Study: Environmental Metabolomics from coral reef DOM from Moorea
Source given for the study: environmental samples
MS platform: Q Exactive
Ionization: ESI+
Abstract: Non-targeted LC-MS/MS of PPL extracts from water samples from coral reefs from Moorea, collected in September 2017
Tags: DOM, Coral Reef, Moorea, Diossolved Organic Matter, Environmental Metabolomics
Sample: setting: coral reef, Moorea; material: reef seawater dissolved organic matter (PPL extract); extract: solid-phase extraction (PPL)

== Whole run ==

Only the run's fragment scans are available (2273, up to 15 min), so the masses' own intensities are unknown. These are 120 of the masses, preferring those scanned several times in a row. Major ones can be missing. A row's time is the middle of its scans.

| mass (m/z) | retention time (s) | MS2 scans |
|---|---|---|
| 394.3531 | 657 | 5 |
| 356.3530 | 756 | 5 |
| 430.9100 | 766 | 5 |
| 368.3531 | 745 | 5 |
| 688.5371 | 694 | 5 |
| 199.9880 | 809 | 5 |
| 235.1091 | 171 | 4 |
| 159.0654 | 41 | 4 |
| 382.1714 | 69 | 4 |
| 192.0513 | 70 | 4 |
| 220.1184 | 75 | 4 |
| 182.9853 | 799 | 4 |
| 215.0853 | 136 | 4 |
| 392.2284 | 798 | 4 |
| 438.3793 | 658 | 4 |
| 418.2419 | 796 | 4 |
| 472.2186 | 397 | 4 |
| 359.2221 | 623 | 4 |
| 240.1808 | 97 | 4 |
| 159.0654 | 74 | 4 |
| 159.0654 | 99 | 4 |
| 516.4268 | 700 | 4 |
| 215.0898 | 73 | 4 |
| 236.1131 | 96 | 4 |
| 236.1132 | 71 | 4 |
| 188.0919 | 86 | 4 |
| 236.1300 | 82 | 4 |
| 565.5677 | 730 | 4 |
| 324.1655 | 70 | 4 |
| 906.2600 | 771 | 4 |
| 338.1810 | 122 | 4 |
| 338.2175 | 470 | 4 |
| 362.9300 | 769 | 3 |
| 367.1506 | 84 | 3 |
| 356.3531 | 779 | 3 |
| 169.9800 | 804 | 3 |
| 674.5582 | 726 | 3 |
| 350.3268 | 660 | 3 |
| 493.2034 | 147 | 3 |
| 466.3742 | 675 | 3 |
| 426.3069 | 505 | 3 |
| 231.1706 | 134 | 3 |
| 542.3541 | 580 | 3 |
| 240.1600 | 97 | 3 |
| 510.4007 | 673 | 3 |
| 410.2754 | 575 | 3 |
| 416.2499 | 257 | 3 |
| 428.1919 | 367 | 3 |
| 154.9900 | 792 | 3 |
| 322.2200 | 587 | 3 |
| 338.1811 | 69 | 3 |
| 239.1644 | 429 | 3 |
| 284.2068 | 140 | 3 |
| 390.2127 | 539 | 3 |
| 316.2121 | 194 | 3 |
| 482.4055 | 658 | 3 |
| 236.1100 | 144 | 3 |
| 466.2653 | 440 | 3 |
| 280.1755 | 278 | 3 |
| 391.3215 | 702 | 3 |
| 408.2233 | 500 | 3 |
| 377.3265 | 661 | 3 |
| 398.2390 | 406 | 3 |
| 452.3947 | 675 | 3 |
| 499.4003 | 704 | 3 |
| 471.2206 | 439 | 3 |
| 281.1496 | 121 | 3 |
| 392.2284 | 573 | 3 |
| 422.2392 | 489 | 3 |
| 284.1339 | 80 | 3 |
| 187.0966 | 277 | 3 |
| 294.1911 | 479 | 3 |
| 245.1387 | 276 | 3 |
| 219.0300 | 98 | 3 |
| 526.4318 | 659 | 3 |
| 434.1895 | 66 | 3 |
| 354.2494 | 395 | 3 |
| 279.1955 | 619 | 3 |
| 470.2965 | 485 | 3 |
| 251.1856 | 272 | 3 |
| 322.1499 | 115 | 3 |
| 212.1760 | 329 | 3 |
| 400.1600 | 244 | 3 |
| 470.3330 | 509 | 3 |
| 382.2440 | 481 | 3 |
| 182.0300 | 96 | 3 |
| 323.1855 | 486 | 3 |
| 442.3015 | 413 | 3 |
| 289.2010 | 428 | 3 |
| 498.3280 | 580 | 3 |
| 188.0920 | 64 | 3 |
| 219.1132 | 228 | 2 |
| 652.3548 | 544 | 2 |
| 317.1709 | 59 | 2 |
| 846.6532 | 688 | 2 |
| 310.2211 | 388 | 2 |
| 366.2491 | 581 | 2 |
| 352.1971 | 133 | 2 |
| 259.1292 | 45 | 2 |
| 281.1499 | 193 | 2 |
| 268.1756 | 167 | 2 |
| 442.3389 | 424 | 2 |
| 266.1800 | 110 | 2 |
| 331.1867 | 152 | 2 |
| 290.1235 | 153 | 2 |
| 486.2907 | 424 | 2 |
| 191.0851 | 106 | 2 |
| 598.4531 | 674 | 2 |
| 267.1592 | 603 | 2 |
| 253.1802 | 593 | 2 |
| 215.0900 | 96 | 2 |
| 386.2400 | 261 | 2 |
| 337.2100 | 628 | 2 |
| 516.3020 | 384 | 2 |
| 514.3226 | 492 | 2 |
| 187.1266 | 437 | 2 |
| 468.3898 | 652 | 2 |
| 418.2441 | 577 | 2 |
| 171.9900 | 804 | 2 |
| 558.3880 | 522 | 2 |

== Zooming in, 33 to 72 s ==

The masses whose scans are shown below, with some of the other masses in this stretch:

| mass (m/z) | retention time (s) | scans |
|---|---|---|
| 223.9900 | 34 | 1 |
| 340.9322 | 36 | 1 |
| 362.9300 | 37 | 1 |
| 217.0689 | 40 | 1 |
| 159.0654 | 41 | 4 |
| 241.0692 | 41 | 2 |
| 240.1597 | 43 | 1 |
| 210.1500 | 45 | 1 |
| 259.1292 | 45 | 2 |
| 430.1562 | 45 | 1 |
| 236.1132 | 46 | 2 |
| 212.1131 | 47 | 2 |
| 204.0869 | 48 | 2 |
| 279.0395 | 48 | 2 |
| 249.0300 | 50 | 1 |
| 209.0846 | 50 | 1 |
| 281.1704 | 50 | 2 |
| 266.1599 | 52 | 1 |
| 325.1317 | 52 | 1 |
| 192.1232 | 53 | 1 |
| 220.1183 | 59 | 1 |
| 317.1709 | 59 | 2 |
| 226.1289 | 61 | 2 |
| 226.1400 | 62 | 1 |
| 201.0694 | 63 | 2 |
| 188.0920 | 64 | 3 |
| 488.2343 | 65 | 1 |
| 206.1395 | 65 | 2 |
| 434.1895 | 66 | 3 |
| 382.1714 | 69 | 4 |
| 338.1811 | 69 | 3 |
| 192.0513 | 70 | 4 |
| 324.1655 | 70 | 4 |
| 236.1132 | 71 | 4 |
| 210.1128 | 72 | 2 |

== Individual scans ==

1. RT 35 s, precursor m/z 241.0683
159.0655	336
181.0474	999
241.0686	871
triacetin, CC(=O)OCC(COC(C)=O)OC(C)=O; C9H14O6, [M+Na]+. No standard was run.
Chance of each structure for C9H14O6 [M+Na]+: triacetin, CC(=O)OCC(COC(C)=O)OC(C)=O, p=0.91; none of these, p=0.09

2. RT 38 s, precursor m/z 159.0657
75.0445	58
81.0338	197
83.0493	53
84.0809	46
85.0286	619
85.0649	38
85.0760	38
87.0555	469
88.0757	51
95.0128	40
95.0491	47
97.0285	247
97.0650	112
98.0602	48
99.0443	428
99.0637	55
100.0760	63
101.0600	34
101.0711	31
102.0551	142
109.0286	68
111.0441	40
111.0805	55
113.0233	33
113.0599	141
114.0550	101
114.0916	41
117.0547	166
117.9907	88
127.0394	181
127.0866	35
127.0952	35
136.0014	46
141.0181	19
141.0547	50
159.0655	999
Peaks explained: 127.0394 C6H7O3+, 117.0547 C5H9O3+, 99.0443 C5H7O2+, 97.0285 C5H5O2+, 85.0286 C4H5O2+, 81.0338 C5H5O+. The ion is C7H11O4+. May be an in-source fragment.

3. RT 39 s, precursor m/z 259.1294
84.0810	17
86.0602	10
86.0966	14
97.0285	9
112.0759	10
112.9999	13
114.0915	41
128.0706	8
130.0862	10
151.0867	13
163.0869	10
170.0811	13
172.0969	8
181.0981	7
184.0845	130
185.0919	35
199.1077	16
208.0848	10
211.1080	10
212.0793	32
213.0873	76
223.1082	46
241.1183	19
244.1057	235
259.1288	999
Assigned product ions: 223.1082 C11H15N2O3+, 213.0873 C9H13N2O4+, 185.0919 C8H13N2O3+, 114.0915 C6H12NO+. Ion C11H19N2O5+, likely [M+H]+ of C11H18N2O5; structure open.
Chance of each structure for C11H18N2O5 [M+H]+: aplysiapalythine C, CN=C1CC(O)(CO)CC(NCC(=O)O)=C1OC, p=0.29; COC1=C(NC=C(O)CO)CC(O)(CO)CC1=N (in silico), p=0.06; none of these, p=0.65

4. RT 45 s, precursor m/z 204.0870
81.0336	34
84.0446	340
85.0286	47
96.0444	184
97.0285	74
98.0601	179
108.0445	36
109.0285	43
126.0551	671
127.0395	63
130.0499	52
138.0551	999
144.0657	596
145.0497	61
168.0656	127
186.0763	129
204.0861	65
Assigned ions: 144.0657 C6H10NO3+, 138.0551 C7H8NO2+, 126.0551 C6H8NO2+, 84.0446 C4H6NO+. The ion is C8H14NO5+. Class: Organooxygen compounds. May be an in-source fragment.

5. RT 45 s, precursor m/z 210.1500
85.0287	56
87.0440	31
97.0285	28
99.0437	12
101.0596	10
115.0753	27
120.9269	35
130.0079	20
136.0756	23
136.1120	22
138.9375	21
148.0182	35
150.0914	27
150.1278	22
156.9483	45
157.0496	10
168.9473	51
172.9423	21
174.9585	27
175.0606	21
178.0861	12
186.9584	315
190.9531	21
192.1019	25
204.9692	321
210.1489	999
Fragment formulas: 150.0914 C9H12NO+, 97.0285 C5H5O2+, 87.0440 C4H7O2+, 85.0287 C4H5O2+. Ion formula probably C12H20NO2+.

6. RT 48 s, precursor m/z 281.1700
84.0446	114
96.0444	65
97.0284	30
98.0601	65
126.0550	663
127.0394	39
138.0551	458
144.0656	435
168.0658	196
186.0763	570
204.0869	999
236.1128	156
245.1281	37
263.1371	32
Peaks explained: 204.0869 C8H14NO5+, 186.0763 C8H12NO4+, 138.0551 C7H8NO2+, 126.0550 C6H8NO2+. Ion C11H25N2O6+, likely [M+NH4]+ of C11H21NO6; structure open. Class: Organooxygen compounds.
Chance of each structure for C11H21NO6 [M+NH4]+: CC(=O)NC1C(OC(C)C)OC(CO)C(O)C1O, p=0.41; CCCOC1OC(CO)C(O)C(O)C1NC(C)=O, p=0.26; none of these, p=0.33

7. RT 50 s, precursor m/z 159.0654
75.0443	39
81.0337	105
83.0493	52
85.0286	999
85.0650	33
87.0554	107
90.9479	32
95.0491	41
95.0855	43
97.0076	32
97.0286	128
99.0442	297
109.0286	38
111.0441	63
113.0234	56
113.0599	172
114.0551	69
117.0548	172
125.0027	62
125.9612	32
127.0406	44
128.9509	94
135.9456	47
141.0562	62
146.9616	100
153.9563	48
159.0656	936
Fragment formulas: 113.0599 C6H9O2+, 99.0442 C5H7O2+, 85.0286 C4H5O2+. The ion is C7H11O4+.

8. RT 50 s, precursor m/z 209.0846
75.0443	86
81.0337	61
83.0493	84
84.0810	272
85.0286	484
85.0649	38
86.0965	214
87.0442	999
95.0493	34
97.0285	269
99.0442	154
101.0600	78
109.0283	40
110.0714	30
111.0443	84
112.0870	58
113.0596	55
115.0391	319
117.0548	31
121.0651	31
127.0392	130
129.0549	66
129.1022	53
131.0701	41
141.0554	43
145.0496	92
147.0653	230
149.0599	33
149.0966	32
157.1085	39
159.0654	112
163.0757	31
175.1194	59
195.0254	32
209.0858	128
Small ions: 147.0653 C6H11O4+, 129.1022 C6H13N2O+, 101.0600 C5H9O2+, 87.0442 C4H7O2+, 75.0443 C3H7O2+.

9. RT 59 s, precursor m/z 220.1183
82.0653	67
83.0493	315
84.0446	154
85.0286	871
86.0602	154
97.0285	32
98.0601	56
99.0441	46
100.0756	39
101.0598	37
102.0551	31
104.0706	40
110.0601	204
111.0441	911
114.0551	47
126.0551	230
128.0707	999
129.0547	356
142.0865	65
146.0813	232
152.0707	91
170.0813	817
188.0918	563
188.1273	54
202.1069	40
Fragment formulas: 188.0918 C8H14NO4+, 170.0813 C8H12NO3+, 129.0547 C6H9O3+, 128.0707 C6H10NO2+, 111.0441 C6H7O2+, 85.0286 C4H5O2+. Ion C9H18NO5+, likely [M+H]+ of C9H17NO5; structure open. Class: Organooxygen compounds.

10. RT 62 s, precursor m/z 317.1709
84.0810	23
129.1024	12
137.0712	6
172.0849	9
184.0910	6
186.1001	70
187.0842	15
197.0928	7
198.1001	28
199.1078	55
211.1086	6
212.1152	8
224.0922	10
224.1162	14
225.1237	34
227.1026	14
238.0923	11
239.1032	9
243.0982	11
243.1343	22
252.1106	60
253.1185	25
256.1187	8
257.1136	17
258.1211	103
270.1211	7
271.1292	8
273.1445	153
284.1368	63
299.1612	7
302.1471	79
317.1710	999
Peaks explained: 273.1445 C12H21N2O5+, 225.1237 C11H17N2O3+, 199.1078 C9H15N2O3+. Ion C14H25N2O6+, likely [M+H]+ of C14H24N2O6; structure open. Class: Carboxylic acids and derivatives.

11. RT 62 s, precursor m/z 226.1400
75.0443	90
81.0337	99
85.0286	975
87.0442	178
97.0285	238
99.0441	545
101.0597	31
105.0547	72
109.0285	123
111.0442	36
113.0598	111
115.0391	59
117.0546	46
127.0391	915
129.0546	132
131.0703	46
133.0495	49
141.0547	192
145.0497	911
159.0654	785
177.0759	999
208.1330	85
Small ions: 105.0547 C4H9O3+, 87.0442 C4H7O2+, 75.0443 C3H7O2+.

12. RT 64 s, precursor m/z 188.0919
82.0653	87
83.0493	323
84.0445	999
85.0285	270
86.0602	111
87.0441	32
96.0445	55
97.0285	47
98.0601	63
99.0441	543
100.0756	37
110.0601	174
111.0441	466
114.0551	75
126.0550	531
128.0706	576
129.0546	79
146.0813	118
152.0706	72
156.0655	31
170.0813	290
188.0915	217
Assigned product ions: 128.0706 C6H10NO2+, 126.0550 C6H8NO2+, 99.0441 C5H7O2+, 84.0445 C4H6NO+. The ion is C8H14NO4+. Class: Organooxygen compounds. May be an in-source fragment.

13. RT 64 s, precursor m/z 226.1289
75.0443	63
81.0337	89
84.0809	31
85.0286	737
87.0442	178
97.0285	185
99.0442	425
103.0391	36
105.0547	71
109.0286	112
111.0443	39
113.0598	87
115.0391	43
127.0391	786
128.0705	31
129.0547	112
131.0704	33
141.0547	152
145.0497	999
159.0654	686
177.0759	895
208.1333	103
Fragment formulas: 177.0759 C7H13O5+, 145.0497 C6H9O4+, 127.0391 C6H7O3+, 85.0286 C4H5O2+. Ion C8H20NO6+, likely [M+NH4]+ of C8H16O6; structure open. Class: Organooxygen compounds.

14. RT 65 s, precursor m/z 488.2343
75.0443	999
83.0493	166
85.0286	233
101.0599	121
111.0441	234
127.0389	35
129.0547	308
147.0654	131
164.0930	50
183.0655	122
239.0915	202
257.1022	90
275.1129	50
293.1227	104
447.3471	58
[M+NH4]+ of C19H34O13; a weak lead is COC1OC(C)C(OC2OC(C)C(O)C(O)C2O)C(OC2OC(C)C(O)C(O)C2O)C1O or something close to it.

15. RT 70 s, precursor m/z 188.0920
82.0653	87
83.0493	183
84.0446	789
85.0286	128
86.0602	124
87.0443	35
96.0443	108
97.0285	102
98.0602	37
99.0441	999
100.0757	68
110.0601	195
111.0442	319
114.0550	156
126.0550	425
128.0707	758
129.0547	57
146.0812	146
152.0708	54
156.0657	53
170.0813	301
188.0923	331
The ion is C8H14NO4+. Class: Organooxygen compounds. May be an in-source fragment.

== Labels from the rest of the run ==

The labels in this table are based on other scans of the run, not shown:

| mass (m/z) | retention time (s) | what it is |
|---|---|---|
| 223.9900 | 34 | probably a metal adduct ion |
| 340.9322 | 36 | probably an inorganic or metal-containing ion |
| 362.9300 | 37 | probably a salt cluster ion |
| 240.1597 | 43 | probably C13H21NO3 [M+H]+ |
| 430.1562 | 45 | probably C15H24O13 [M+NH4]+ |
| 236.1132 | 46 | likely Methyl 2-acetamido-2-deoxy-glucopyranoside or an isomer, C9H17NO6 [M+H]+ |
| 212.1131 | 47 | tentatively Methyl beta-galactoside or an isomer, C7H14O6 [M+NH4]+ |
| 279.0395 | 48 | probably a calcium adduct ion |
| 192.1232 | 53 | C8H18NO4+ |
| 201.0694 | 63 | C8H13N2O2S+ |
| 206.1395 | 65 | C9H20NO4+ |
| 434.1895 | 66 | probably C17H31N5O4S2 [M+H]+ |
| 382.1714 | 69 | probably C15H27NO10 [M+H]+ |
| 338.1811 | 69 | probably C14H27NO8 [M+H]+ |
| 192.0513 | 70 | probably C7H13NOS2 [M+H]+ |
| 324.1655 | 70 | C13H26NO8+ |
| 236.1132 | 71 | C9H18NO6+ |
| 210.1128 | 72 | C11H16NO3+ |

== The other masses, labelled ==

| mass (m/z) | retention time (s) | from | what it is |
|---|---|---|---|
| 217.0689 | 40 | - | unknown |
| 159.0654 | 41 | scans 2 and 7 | C7H11O4+ |
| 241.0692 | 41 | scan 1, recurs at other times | triacetin, C9H14O6 [M+Na]+ (perhaps background, or a peak's tail) |
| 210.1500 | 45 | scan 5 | tentatively C12H20NO2+ |
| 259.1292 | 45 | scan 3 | probably C11H18N2O5 [M+H]+ |
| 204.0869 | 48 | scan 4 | C8H14NO5+ |
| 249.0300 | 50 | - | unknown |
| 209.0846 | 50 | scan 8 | unknown |
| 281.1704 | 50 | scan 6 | probably C11H21NO6 [M+NH4]+ |
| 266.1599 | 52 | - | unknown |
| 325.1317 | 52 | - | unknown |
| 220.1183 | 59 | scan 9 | probably C9H17NO5 [M+H]+ |
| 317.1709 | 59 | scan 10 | probably C14H24N2O6 [M+H]+ |
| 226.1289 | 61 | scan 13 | probably C8H16O6 [M+NH4]+ |
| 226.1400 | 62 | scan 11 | unknown |
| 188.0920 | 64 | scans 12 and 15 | C8H14NO4+ |
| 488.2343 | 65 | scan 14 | tentatively COC1OC(C)C(OC2OC(C)C(O)C(O)C2O)C(OC2OC(C)C(O)C(O)C2O)C1O or an isomer, C19H34O13 [M+NH4]+ |